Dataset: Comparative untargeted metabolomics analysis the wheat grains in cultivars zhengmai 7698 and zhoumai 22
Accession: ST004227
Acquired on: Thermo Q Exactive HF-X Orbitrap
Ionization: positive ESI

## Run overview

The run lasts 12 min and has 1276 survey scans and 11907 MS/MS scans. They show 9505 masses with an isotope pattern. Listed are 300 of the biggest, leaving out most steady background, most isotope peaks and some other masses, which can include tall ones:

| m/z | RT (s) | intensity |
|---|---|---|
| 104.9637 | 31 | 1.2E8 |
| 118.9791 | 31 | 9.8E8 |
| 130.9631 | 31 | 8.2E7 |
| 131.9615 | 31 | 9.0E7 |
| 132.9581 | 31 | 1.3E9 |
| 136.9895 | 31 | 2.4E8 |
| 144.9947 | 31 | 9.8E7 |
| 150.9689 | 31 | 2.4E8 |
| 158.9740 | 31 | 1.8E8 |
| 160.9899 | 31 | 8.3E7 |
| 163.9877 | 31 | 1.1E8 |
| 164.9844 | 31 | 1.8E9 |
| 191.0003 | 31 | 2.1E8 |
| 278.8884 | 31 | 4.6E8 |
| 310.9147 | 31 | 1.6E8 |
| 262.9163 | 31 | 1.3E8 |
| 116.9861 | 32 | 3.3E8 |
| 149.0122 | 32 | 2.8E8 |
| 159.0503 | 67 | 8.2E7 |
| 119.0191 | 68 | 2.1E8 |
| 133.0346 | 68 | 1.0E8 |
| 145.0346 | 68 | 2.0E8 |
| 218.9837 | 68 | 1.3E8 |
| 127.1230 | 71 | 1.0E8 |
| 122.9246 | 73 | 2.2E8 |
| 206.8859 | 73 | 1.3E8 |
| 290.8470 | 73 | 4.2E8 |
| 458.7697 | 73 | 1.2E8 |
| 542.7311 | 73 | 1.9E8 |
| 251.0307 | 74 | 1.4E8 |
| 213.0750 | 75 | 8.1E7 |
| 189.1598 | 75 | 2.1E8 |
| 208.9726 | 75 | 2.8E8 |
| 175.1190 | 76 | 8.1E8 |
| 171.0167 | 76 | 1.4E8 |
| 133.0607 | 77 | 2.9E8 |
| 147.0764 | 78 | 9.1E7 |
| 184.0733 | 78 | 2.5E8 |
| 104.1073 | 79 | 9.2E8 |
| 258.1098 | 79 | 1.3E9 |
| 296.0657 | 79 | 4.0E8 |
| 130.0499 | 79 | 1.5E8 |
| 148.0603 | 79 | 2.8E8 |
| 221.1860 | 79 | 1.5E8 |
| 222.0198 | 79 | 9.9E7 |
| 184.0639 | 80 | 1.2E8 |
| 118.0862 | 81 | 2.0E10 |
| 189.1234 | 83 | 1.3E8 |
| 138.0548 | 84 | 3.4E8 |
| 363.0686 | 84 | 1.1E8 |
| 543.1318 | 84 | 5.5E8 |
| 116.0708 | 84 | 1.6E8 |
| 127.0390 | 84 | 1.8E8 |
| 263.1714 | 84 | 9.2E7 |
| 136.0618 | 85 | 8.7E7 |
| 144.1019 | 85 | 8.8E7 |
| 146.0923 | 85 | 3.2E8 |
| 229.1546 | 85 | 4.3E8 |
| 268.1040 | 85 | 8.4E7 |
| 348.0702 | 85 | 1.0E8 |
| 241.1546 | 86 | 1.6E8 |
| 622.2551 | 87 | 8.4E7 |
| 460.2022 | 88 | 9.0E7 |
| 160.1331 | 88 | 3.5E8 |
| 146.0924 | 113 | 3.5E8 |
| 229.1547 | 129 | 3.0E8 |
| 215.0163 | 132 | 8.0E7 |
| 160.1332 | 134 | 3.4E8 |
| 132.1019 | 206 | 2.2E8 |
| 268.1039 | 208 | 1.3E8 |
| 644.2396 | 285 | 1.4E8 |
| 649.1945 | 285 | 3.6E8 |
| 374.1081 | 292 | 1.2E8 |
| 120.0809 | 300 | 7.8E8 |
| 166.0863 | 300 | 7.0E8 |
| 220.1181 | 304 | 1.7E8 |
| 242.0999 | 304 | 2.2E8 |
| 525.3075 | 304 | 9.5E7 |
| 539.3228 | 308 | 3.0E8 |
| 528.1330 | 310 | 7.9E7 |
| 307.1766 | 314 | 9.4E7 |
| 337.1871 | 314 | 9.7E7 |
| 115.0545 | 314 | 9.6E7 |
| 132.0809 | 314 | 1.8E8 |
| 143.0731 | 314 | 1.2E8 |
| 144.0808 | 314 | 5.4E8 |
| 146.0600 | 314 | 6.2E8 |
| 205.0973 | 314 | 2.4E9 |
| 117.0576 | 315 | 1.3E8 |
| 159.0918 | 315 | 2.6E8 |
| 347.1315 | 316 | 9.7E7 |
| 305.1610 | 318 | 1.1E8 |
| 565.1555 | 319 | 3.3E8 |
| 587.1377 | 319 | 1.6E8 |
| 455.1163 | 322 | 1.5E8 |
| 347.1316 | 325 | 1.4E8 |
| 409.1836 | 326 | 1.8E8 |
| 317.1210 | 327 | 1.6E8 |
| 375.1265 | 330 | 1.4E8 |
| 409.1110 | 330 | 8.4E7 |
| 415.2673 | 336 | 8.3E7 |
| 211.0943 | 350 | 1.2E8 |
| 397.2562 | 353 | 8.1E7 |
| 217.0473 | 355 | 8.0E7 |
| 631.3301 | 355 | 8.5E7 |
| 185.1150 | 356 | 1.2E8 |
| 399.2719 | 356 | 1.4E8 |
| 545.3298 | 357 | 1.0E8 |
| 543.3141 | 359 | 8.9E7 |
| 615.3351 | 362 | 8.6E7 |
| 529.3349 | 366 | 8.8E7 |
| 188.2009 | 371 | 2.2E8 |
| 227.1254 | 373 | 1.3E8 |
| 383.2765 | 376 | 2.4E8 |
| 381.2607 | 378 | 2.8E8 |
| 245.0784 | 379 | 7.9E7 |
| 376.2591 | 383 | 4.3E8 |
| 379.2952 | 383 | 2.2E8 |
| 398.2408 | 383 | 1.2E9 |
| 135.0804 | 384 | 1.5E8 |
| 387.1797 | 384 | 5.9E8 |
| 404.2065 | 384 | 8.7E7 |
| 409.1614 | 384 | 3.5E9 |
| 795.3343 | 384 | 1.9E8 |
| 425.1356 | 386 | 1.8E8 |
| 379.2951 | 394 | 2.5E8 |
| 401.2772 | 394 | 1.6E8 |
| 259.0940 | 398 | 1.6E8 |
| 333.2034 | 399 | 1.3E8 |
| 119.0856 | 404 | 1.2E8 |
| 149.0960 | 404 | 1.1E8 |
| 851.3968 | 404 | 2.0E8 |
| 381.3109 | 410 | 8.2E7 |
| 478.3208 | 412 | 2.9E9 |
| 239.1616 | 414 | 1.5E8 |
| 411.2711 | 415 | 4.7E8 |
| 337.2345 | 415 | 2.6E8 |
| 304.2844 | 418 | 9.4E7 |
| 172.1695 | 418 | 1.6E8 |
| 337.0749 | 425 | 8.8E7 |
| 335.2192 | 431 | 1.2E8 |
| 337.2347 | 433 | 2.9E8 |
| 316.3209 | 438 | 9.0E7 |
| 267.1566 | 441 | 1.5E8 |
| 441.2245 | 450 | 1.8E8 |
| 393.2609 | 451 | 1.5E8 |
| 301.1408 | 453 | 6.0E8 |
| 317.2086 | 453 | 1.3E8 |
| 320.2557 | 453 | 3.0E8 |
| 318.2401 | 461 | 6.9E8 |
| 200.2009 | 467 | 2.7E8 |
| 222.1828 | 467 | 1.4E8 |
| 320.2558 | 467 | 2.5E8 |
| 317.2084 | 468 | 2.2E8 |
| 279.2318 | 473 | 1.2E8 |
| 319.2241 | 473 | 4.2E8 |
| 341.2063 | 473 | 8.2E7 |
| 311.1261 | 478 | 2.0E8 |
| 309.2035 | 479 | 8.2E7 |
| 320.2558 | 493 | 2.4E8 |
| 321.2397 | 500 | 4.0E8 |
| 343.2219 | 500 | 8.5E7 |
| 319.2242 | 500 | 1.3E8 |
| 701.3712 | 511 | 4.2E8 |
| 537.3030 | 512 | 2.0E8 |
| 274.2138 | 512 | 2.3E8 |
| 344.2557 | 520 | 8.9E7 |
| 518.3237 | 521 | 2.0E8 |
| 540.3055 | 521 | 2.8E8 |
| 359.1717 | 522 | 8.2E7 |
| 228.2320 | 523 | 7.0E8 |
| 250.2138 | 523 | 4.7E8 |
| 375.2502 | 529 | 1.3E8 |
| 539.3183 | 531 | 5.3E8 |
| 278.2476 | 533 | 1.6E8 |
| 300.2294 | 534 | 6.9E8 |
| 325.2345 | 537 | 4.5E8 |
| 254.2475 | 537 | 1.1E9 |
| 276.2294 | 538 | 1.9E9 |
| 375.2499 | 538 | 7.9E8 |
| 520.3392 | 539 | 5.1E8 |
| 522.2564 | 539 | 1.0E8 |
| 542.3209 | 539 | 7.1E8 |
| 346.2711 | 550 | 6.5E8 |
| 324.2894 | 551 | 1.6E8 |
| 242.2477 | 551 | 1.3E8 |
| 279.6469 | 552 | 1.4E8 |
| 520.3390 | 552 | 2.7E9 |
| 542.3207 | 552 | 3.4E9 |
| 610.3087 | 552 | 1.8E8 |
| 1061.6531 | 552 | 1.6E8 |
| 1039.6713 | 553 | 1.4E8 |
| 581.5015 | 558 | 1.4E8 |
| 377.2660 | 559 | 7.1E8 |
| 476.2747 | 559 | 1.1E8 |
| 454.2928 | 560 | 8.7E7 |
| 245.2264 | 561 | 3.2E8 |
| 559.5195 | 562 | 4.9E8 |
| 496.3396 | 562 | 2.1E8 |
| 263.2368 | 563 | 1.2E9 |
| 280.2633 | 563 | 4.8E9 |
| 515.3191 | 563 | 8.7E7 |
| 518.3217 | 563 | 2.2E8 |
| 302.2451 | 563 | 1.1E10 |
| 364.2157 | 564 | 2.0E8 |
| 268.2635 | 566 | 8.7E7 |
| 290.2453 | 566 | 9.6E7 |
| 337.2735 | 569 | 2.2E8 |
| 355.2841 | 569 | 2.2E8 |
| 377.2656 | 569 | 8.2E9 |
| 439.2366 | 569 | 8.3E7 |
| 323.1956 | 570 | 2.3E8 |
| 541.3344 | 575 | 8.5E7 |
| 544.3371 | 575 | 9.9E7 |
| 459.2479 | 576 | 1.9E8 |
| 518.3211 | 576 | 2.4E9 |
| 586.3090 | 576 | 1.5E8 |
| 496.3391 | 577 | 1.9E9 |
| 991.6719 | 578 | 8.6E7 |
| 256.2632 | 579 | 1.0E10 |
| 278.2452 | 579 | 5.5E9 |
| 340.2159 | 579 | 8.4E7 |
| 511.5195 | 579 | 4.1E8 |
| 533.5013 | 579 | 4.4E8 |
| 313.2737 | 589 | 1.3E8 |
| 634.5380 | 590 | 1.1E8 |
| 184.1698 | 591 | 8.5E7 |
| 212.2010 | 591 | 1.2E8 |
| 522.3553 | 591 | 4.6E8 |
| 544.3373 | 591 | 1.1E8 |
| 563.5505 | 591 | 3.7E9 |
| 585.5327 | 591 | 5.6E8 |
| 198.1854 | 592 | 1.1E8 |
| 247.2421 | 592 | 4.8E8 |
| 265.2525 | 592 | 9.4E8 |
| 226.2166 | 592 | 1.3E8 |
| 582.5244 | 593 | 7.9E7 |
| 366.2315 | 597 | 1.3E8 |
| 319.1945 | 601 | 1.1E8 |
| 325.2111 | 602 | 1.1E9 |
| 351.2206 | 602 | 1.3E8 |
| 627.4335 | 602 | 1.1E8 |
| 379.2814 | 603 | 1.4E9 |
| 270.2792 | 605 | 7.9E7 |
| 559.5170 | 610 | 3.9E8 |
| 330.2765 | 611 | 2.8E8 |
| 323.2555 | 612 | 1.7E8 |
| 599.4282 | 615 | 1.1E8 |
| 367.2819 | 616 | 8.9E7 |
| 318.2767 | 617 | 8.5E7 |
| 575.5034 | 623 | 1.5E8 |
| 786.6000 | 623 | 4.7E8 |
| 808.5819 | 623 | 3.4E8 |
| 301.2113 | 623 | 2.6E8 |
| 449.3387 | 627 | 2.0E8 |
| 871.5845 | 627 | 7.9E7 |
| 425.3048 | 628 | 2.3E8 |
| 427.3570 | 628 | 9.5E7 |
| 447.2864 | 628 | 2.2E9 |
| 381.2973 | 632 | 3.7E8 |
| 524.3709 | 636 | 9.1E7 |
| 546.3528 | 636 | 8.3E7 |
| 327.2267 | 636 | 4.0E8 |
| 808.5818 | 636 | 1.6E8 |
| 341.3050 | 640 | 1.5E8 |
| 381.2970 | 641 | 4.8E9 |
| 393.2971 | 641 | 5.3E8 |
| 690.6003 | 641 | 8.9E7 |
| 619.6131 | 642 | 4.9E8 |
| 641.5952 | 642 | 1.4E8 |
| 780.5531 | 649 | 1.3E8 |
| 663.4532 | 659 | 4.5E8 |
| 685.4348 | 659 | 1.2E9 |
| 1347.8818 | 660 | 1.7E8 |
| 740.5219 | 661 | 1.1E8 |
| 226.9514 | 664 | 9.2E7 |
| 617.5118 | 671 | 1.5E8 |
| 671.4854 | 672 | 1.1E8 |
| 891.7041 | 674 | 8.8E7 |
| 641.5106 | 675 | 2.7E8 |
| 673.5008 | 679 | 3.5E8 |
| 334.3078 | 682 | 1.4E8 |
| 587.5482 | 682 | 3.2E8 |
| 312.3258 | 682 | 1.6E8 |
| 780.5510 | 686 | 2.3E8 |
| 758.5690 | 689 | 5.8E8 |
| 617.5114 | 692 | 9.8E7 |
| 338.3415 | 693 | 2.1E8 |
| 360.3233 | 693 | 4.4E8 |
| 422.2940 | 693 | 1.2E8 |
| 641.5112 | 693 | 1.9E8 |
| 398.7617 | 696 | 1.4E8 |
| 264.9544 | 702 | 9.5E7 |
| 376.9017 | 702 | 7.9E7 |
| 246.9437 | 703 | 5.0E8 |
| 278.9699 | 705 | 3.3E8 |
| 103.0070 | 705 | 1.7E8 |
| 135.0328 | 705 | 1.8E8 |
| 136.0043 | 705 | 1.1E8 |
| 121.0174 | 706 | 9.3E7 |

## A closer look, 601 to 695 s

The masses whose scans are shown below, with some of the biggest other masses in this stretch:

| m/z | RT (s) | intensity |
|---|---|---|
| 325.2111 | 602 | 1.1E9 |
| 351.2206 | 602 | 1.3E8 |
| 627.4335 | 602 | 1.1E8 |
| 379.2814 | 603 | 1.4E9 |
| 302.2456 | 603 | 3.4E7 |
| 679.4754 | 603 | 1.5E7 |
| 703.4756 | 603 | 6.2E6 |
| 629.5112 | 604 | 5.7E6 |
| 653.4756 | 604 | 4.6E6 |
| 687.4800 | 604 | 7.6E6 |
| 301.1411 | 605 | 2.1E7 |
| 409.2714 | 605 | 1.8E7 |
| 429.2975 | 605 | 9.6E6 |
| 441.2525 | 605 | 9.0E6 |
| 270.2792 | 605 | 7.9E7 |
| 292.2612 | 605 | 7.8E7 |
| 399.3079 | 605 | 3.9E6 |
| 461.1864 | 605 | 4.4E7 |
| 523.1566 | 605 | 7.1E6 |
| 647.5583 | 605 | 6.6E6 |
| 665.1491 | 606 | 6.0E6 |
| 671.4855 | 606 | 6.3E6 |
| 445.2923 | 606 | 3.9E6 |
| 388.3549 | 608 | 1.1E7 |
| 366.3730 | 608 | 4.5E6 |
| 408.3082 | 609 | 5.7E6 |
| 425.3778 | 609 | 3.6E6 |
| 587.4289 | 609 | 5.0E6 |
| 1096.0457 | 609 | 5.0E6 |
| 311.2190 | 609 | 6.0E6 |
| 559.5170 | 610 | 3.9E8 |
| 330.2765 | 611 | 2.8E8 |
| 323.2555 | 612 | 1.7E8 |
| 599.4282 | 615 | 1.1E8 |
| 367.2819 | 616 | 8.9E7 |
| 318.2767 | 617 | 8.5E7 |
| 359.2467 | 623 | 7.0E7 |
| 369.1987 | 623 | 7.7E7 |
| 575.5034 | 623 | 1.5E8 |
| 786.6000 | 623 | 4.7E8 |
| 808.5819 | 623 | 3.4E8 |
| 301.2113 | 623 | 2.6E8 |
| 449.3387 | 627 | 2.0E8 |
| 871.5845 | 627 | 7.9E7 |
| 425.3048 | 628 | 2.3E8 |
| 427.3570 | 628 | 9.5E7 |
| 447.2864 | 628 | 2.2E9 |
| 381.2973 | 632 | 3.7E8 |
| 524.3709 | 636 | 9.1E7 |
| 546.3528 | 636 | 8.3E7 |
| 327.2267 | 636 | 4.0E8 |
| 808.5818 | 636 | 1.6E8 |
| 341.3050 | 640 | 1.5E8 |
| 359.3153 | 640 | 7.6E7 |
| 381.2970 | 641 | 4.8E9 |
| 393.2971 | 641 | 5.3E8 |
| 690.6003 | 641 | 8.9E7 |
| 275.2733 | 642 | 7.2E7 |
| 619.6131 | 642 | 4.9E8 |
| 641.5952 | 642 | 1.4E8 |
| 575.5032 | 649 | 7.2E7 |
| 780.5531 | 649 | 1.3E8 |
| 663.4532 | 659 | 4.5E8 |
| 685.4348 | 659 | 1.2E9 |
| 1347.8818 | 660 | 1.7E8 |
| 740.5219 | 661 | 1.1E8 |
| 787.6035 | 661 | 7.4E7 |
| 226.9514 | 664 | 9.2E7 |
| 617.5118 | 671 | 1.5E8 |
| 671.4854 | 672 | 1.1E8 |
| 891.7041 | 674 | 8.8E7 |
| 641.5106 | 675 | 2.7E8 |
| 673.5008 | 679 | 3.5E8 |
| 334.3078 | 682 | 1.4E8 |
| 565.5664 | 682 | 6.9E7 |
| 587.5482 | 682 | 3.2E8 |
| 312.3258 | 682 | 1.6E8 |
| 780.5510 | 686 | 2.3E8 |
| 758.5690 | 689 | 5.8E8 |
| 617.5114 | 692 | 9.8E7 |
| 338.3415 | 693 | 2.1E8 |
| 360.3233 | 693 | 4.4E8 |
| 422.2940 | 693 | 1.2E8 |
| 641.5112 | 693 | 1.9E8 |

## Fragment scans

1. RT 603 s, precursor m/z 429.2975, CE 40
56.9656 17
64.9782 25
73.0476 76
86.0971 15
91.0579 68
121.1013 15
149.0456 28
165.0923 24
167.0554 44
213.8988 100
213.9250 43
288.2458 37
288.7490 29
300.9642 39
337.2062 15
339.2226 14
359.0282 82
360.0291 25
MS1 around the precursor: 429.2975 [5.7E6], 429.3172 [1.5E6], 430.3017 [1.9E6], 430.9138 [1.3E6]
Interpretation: Reads as siloxane background ion. (p = 0.95)

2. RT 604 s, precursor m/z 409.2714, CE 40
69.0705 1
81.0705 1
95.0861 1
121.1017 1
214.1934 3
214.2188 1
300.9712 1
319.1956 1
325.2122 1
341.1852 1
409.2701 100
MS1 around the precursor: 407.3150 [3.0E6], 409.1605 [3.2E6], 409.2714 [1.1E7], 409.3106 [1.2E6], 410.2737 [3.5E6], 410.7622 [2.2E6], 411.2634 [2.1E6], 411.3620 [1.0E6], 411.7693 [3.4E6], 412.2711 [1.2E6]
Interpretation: Low-mass fragments fit 121.1017 C9H13+, 95.0861 C7H11+, 81.0705 C6H9+, 69.0705 C5H9+. No formula scored well. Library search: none.

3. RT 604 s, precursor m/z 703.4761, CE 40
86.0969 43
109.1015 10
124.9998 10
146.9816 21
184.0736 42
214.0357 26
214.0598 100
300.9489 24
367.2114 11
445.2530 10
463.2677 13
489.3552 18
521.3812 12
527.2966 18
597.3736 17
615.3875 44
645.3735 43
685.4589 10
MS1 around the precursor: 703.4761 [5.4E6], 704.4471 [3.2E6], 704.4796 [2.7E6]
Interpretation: Low-mass fragments fit 109.1015 C8H13+, 86.0969 C5H12N+. No formula scored well. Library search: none.

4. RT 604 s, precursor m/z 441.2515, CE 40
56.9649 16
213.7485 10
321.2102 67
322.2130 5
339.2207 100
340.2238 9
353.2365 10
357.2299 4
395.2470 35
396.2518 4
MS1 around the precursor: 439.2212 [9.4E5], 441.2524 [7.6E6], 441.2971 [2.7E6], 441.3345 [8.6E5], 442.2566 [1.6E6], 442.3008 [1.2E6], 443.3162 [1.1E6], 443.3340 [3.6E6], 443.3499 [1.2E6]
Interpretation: Losses from the precursor: CH2O2 to 395.2470. Candidate ion formulas, none certain: C24H33N4O4+ 0.08. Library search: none.

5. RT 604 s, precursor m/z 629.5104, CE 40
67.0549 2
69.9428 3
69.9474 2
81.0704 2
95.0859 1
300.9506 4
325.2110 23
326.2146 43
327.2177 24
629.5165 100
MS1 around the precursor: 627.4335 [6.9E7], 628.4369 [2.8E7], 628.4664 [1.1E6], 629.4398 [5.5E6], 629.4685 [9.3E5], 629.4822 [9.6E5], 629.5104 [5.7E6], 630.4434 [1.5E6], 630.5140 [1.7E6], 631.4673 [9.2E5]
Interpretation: Reads as inorganic or metal-containing ion. A better scan would help confirm this. (p = 0.78) The spectrum may be mixed.

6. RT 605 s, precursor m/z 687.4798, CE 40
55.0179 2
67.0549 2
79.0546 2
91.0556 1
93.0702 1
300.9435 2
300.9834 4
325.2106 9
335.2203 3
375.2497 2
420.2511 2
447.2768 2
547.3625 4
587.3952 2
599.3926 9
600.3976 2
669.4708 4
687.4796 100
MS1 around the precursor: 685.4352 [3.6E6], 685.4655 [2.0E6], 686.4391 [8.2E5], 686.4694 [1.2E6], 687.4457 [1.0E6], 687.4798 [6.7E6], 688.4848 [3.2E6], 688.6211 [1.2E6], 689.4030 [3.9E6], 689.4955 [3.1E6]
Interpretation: Losses from the precursor: H2O to 669.4708. Low-mass fragments fit 93.0702 C7H9+, 79.0546 C6H7+, 67.0549 C5H7+, 55.0179 C3H3O+. No formula scored well. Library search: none.

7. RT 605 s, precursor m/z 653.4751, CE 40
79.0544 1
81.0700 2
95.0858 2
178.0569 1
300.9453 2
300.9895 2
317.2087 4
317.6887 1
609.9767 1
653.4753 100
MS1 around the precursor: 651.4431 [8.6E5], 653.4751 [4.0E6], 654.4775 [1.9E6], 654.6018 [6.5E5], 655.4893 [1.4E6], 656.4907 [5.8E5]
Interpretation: Tentative composition C39H66NaO6+. This ion alone may not settle the call. (p = 0.74).
Peak formulas, by exact mass:
- 653.4753 C39H66NaO6+ (precursor)
- 317.2087 C18H30NaO3+
- 95.0858 C7H11+
- 81.0700 C6H9+
- 79.0544 C6H7+

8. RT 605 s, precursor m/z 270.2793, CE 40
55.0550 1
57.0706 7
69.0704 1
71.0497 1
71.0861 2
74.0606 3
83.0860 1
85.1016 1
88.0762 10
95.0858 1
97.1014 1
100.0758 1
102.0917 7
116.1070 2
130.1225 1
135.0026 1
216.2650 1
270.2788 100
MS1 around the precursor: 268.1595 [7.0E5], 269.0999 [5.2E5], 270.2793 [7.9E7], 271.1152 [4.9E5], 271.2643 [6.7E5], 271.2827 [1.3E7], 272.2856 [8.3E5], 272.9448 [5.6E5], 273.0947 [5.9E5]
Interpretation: Tentatively Heptadecanamide, CCCCCCCCCCCCCCCCC(N)=O or a related isomer (C17H35NO, [M+H]+). (p = 0.59). Class: Fatty Acyls.
Peak formulas, by exact mass:
- 270.2788 C17H36NO+ (precursor)
- 130.1225 C7H16NO+
- 116.1070 C6H14NO+
- 102.0917 C5H12NO+
- 100.0758 C5H10NO+
- 97.1014 C7H13+
- 95.0858 C7H11+
- 88.0762 C4H10NO+
- 85.1016 C6H13+
- 83.0860 C6H11+
- 74.0606 C3H8NO+
- 71.0861 C5H11+
- 71.0497 C4H7O+
- 69.0704 C5H9+
- 57.0706 C4H9+
- 55.0550 C4H7+

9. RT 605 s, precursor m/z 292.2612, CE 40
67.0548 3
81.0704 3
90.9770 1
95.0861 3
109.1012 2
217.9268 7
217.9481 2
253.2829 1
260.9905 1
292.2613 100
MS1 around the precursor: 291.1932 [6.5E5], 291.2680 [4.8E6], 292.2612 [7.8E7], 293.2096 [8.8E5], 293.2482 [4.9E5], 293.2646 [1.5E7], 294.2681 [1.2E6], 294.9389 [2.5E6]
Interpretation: Elutes with scan 8, and together they fit one molecule, C17H35NO, as [M+H]+ there and [M+Na]+ here. That would make the ion C17H35NNaO+.

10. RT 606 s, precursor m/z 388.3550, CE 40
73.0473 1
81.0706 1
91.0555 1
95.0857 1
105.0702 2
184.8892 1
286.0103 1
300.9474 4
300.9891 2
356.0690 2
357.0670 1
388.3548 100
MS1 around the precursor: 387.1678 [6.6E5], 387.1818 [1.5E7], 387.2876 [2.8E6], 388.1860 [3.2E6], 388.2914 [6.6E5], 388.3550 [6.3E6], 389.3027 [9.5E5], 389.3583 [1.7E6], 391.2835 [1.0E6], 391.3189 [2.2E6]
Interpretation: Low-mass fragments fit 105.0702 C8H9+, 95.0857 C7H11+, 81.0706 C6H9+. No formula scored well. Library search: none.

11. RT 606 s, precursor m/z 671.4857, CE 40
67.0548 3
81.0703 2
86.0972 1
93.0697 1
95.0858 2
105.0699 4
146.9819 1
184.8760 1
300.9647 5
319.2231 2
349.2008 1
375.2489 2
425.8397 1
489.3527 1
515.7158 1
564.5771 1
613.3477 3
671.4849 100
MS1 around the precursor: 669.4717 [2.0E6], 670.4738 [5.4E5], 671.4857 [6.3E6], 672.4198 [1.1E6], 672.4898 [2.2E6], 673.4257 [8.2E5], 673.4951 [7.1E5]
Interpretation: Low-mass fragments fit 105.0699 C8H9+, 95.0858 C7H11+, 93.0697 C7H9+, 86.0972 C5H12N+, 81.0703 C6H9+, 67.0548 C5H7+. Commonly read as 86.0972 (leucine or isoleucine immonium), though other structures fit. No formula scored well. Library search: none.

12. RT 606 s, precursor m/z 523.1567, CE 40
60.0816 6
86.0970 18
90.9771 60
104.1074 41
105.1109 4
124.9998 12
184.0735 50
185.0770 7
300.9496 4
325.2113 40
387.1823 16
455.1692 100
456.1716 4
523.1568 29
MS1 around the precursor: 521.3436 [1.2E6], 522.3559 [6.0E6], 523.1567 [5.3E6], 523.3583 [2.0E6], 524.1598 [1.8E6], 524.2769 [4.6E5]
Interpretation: Low-mass fragments fit 104.1074 C5H14NO+, 86.0970 C5H12N+, 60.0816 C3H10N+. Commonly read as 104.1074 (choline), though other structures fit. No formula scored well. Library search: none.

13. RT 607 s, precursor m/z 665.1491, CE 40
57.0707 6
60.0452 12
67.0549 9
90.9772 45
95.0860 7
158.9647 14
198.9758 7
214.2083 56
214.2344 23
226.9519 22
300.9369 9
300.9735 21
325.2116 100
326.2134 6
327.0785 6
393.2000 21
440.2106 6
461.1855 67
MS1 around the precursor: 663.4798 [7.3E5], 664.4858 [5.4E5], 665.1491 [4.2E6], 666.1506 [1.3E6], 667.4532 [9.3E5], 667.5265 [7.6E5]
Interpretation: Low-mass fragments fit 95.0860 C7H11+, 67.0549 C5H7+, 60.0452 C2H6NO+, 57.0707 C4H9+. No formula scored well. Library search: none.

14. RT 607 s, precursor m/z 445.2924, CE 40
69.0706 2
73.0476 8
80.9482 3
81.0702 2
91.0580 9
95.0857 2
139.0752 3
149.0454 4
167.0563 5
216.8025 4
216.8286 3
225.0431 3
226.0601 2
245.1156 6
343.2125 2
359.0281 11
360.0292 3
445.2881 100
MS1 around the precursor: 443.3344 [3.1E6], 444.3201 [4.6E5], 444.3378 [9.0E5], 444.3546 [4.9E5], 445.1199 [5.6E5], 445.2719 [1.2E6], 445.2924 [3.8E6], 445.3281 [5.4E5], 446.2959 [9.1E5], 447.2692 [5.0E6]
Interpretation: Reads as siloxane background ion. (p = 0.95)

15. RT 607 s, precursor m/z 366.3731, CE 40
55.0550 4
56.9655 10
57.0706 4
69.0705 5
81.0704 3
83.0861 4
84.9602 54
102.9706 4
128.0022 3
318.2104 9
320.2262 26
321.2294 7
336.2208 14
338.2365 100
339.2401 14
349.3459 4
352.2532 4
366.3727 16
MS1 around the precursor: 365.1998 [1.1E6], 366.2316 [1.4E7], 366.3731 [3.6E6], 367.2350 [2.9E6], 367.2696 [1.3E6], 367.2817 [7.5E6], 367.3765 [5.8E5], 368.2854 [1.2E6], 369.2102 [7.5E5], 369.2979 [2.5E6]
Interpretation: Tentative composition C24H48NO+. This spectrum alone may not be enough to confirm it. Some main peaks are unassigned, so the spectrum may be mixed. The spectrum may be mixed.

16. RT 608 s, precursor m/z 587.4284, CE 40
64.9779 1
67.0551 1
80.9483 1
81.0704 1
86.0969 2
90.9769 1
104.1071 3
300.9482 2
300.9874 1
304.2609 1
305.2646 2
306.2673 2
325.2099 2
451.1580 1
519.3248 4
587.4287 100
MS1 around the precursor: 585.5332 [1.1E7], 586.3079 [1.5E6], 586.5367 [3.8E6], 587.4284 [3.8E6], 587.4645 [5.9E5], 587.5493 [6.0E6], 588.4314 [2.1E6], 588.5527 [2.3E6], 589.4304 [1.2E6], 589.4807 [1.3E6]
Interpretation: Low-mass fragments fit 104.1071 C5H14NO+, 86.0969 C5H12N+, 81.0704 C6H9+, 67.0551 C5H7+. Commonly read as 104.1071 (choline), 86.0969 (leucine or isoleucine immonium), though other structures fit. No formula scored well. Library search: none. The spectrum may be mixed.

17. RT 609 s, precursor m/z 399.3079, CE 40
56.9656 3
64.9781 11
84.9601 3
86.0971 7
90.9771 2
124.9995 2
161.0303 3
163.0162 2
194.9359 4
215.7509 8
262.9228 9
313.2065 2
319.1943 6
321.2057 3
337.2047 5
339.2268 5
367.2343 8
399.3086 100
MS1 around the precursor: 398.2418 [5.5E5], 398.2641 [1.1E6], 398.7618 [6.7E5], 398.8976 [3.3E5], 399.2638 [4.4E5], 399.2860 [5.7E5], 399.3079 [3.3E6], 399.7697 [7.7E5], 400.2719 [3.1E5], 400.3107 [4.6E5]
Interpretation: Low-mass fragments fit 86.0971 C5H12N+. No formula scored well. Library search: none.

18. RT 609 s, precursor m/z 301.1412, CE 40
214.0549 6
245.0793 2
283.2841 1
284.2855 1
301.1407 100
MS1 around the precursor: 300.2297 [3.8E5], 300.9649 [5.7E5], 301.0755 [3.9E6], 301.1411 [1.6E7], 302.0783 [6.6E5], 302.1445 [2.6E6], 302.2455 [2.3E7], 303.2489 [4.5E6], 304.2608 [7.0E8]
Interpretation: Tentative composition C16H22NaO4+.

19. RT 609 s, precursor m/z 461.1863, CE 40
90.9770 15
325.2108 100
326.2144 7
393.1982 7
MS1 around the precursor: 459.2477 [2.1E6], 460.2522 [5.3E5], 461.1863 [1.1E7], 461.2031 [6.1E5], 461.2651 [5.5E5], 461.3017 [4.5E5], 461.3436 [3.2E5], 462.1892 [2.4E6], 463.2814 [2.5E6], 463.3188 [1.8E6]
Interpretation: No formula scored well. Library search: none.

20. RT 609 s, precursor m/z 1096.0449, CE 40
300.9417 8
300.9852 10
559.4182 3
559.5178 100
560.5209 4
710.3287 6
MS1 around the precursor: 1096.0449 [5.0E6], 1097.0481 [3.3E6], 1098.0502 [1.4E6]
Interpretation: The ion is C68H136N4NaO4+. This ion alone may not settle the call. Some main peaks are unassigned, so the spectrum may be mixed.

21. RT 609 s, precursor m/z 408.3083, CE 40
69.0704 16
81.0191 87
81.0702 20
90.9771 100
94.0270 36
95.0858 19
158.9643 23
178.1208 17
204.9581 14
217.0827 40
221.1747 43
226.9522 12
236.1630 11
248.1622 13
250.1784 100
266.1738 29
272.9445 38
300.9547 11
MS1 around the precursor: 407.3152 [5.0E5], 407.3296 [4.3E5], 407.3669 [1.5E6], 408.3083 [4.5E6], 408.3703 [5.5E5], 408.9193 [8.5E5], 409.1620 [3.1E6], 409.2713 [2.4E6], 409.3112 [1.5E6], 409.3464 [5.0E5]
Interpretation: Low-mass fragments fit 95.0858 C7H11+, 81.0702 C6H9+, 69.0704 C5H9+. No formula scored well. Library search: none.

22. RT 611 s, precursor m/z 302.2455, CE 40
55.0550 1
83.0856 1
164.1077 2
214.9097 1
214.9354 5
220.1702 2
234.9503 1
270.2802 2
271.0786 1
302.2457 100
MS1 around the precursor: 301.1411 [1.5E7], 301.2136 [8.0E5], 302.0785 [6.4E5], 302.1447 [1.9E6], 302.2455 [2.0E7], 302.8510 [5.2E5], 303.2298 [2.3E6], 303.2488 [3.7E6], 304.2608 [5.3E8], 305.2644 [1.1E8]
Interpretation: The ion is C18H33NNaO+. This ion alone may not settle the call.

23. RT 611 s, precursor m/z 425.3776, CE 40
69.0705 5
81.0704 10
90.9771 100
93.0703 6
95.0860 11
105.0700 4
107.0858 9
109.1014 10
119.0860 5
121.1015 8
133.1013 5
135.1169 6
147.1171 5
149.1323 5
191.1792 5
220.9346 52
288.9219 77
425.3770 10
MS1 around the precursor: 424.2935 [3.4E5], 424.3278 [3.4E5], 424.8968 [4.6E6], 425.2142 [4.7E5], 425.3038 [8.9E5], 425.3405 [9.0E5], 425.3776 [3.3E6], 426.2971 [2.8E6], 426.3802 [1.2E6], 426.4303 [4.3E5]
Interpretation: The ion is C30H49O+. Some main peaks are unassigned, so the spectrum may be mixed. The spectrum may be mixed.

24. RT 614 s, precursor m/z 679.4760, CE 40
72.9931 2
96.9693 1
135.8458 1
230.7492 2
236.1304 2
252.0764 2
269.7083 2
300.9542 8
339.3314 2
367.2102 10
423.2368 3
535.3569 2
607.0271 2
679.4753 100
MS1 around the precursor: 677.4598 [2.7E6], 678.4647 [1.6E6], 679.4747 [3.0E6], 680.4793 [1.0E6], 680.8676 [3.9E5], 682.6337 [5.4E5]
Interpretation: Candidate ion formulas, none certain: C33H68N4O8P+ 0.16. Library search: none.

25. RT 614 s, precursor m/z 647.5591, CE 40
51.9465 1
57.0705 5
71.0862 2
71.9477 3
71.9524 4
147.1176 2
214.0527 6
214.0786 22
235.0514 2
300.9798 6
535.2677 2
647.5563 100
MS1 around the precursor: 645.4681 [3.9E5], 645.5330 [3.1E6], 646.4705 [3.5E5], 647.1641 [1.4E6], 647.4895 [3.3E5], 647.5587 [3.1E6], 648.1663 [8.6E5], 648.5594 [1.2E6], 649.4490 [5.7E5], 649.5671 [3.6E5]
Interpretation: Low-mass fragments fit 147.1176 C11H15+, 71.0862 C5H11+, 57.0705 C4H9+. No formula scored well. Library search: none.

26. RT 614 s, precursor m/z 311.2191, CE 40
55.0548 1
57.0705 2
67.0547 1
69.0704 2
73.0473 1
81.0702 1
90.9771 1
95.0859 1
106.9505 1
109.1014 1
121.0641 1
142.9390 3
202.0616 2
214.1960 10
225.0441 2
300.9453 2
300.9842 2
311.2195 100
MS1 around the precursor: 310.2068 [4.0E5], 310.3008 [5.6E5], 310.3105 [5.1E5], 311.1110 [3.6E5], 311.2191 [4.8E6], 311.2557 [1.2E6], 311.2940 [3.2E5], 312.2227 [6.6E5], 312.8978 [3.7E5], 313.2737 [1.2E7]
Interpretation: Tentative composition C16H32NaO4+. A better scan would help confirm this.

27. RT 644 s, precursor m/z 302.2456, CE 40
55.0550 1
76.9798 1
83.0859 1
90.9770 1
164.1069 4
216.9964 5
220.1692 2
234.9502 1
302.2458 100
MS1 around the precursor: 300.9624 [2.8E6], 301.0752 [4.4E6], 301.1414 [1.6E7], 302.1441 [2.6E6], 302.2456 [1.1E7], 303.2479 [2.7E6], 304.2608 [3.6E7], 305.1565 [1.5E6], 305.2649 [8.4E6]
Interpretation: The ion is C18H33NNaO+. This ion alone may not settle the call.

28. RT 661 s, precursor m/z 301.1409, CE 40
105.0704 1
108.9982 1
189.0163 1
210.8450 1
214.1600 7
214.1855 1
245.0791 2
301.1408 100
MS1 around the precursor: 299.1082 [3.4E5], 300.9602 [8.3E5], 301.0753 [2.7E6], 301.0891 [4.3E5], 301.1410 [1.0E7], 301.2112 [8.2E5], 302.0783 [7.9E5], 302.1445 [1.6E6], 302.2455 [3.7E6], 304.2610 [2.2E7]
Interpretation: Tentative composition C16H22NaO4+. A better scan would help confirm this.

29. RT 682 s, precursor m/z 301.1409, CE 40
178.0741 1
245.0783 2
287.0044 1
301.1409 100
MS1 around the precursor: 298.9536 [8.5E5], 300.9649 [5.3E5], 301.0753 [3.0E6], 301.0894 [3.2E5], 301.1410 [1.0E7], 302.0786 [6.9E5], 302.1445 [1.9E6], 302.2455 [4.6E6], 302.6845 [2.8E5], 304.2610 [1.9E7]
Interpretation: Tentative composition C16H22NaO4+. May be an in-source fragment. (p = 0.54).
Peak formulas, by exact mass:
- 301.1409 C16H22NaO4+ (precursor)
- 245.0783 C12H14NaO4+ (C4H8 lost)

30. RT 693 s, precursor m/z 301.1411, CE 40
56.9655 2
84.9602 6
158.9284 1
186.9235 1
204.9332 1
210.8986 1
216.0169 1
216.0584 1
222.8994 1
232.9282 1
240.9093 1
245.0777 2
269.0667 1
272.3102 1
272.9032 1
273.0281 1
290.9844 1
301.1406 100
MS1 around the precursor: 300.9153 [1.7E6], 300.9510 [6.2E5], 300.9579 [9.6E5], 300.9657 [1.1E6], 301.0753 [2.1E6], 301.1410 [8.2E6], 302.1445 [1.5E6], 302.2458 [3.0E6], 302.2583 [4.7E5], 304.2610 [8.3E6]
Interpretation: Tentative composition C16H22NaO4+. A better scan would help confirm this.

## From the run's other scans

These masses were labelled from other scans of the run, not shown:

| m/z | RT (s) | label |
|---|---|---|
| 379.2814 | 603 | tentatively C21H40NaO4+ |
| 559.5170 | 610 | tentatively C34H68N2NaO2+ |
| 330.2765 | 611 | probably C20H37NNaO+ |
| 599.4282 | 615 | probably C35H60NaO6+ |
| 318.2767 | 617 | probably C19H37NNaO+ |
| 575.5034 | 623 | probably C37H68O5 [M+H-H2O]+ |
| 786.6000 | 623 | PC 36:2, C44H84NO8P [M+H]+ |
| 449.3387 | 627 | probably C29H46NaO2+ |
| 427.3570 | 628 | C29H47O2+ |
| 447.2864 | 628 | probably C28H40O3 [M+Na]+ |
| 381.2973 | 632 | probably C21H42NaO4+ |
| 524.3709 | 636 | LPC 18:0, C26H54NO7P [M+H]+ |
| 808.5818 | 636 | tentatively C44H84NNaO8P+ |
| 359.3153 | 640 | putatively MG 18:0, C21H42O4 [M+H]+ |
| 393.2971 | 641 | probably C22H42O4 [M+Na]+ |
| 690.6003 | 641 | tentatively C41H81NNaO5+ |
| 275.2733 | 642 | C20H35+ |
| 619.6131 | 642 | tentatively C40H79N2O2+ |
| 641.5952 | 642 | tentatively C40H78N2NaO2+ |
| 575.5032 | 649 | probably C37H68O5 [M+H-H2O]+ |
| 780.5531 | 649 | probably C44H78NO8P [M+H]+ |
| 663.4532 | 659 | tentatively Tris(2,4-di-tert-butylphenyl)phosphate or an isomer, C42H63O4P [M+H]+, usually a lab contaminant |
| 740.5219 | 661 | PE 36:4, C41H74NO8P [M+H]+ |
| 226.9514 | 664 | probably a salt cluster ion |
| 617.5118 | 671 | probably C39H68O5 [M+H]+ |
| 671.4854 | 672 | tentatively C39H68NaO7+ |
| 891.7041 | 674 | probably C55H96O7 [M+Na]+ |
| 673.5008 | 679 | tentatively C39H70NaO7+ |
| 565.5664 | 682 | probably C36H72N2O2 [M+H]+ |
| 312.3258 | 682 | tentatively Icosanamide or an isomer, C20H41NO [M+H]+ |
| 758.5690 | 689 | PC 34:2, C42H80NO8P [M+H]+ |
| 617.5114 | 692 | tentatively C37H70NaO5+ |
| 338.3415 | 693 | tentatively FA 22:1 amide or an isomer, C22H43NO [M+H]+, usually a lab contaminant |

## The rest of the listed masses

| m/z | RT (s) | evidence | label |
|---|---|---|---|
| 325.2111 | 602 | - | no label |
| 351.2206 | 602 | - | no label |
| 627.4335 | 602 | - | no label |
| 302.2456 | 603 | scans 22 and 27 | probably C18H33NNaO+ |
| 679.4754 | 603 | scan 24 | no label |
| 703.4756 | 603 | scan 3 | no label |
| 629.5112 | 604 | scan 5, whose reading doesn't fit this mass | no label |
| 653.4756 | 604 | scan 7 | tentatively C39H66NaO6+ |
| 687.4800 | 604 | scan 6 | no label |
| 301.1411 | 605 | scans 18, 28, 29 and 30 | tentatively C16H22NaO4+ |
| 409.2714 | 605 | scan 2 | no label |
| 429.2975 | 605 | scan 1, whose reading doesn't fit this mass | no label |
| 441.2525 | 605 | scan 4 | no label |
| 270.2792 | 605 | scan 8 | tentatively Heptadecanamide or an isomer, C17H35NO [M+H]+, usually a lab contaminant |
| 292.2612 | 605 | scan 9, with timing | probably [M+Na]+ of the molecule that gives 270.2792 (tentatively Heptadecanamide or an isomer), usually a lab contaminant |
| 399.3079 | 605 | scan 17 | no label |
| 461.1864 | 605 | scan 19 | no label |
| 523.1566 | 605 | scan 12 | no label |
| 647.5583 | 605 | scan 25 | no label |
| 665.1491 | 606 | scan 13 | no label |
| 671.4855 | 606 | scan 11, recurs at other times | no label (perhaps background, or a peak's tail) |
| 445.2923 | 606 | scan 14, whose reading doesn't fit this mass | no label |
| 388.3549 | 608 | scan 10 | no label |
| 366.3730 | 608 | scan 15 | tentatively C24H48NO+ (the spectrum may be mixed) |
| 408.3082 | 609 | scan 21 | no label |
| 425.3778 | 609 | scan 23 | probably C30H49O+ (the spectrum may be mixed) |
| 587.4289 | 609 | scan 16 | no label |
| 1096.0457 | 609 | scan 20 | probably C68H136N4NaO4+ (the spectrum may be mixed) |
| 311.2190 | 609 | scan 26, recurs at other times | tentatively C16H32NaO4+ (perhaps background, or a peak's tail) |
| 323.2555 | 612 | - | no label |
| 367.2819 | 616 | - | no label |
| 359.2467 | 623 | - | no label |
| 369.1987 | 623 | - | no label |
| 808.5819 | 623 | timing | probably [M+Na]+ of the molecule that gives 786.6000 (PC 36:2) |
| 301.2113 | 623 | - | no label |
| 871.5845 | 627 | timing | probably [2M+Na]+ of the molecule that gives 447.2864 (C28H40O3) |
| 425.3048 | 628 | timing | probably [M+H]+ of the molecule that gives 447.2864 (C28H40O3) |
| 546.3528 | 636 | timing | probably [M+Na]+ of the molecule that gives 524.3709 (LPC 18:0) |
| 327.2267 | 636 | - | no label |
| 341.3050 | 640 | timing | probably [M+H-H2O]+ of the molecule that gives 359.3153 (putatively MG 18:0) |
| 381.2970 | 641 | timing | probably [M+Na]+ of the molecule that gives 359.3153 (putatively MG 18:0) |
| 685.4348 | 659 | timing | probably [M+Na]+ of the molecule that gives 663.4532 (tentatively Tris(2,4-di-tert-butylphenyl)phosphate or an isomer), usually a lab contaminant |
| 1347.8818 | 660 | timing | probably [2M+Na]+ of the molecule that gives 663.4532 (tentatively Tris(2,4-di-tert-butylphenyl)phosphate or an isomer), usually a lab contaminant |
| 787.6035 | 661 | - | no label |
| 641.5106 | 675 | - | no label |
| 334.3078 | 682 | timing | probably [M+Na]+ of the molecule that gives 312.3258 (tentatively Icosanamide or an isomer) |
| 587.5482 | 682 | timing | probably [M+Na]+ of the molecule that gives 565.5664 (C36H72N2O2) |
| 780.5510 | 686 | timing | probably [M+Na]+ of the molecule that gives 758.5690 (PC 34:2) |
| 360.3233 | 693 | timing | probably [M+Na]+ of the molecule that gives 338.3415 (tentatively FA 22:1 amide or an isomer), usually a lab contaminant |
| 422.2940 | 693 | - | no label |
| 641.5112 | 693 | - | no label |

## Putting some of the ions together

- At 605 s, 2 masses probably come from one molecule, tentatively Heptadecanamide or an isomer (C17H35NO), usually a lab contaminant: 270.2792 [M+H]+ and 292.2612 [M+Na]+.
- At 623 s, 2 masses probably come from one molecule, PC 36:2 (C44H84NO8P): 786.6000 [M+H]+ and 808.5819 [M+Na]+.
- At 628 s, 3 masses probably come from one molecule, C28H40O3: 447.2864 [M+Na]+, 425.3048 [M+H]+ and 871.5845 [2M+Na]+.
- At 636 s, 2 masses probably come from one molecule, LPC 18:0 (C26H54NO7P): 524.3709 [M+H]+ and 546.3528 [M+Na]+.
- At 640 s, 3 masses probably come from one molecule, putatively MG 18:0 (C21H42O4): 359.3153 [M+H]+, 381.2970 [M+Na]+ and 341.3050 [M+H-H2O]+.
- At 659 s, 3 masses probably come from one molecule, tentatively Tris(2,4-di-tert-butylphenyl)phosphate or an isomer (C42H63O4P), usually a lab contaminant: 663.4532 [M+H]+, 685.4348 [M+Na]+ and 1347.8818 [2M+Na]+.
- At 682 s, 2 masses probably come from one molecule, C36H72N2O2: 565.5664 [M+H]+ and 587.5482 [M+Na]+.
- At 682 s, 2 masses probably come from one molecule, tentatively Icosanamide or an isomer (C20H41NO): 312.3258 [M+H]+ and 334.3078 [M+Na]+.
- At 689 s, 2 masses probably come from one molecule, PC 34:2 (C42H80NO8P): 758.5690 [M+H]+ and 780.5510 [M+Na]+.
- At 693 s, 2 masses probably come from one molecule, tentatively FA 22:1 amide or an isomer (C22H43NO), usually a lab contaminant: 338.3415 [M+H]+ and 360.3233 [M+Na]+.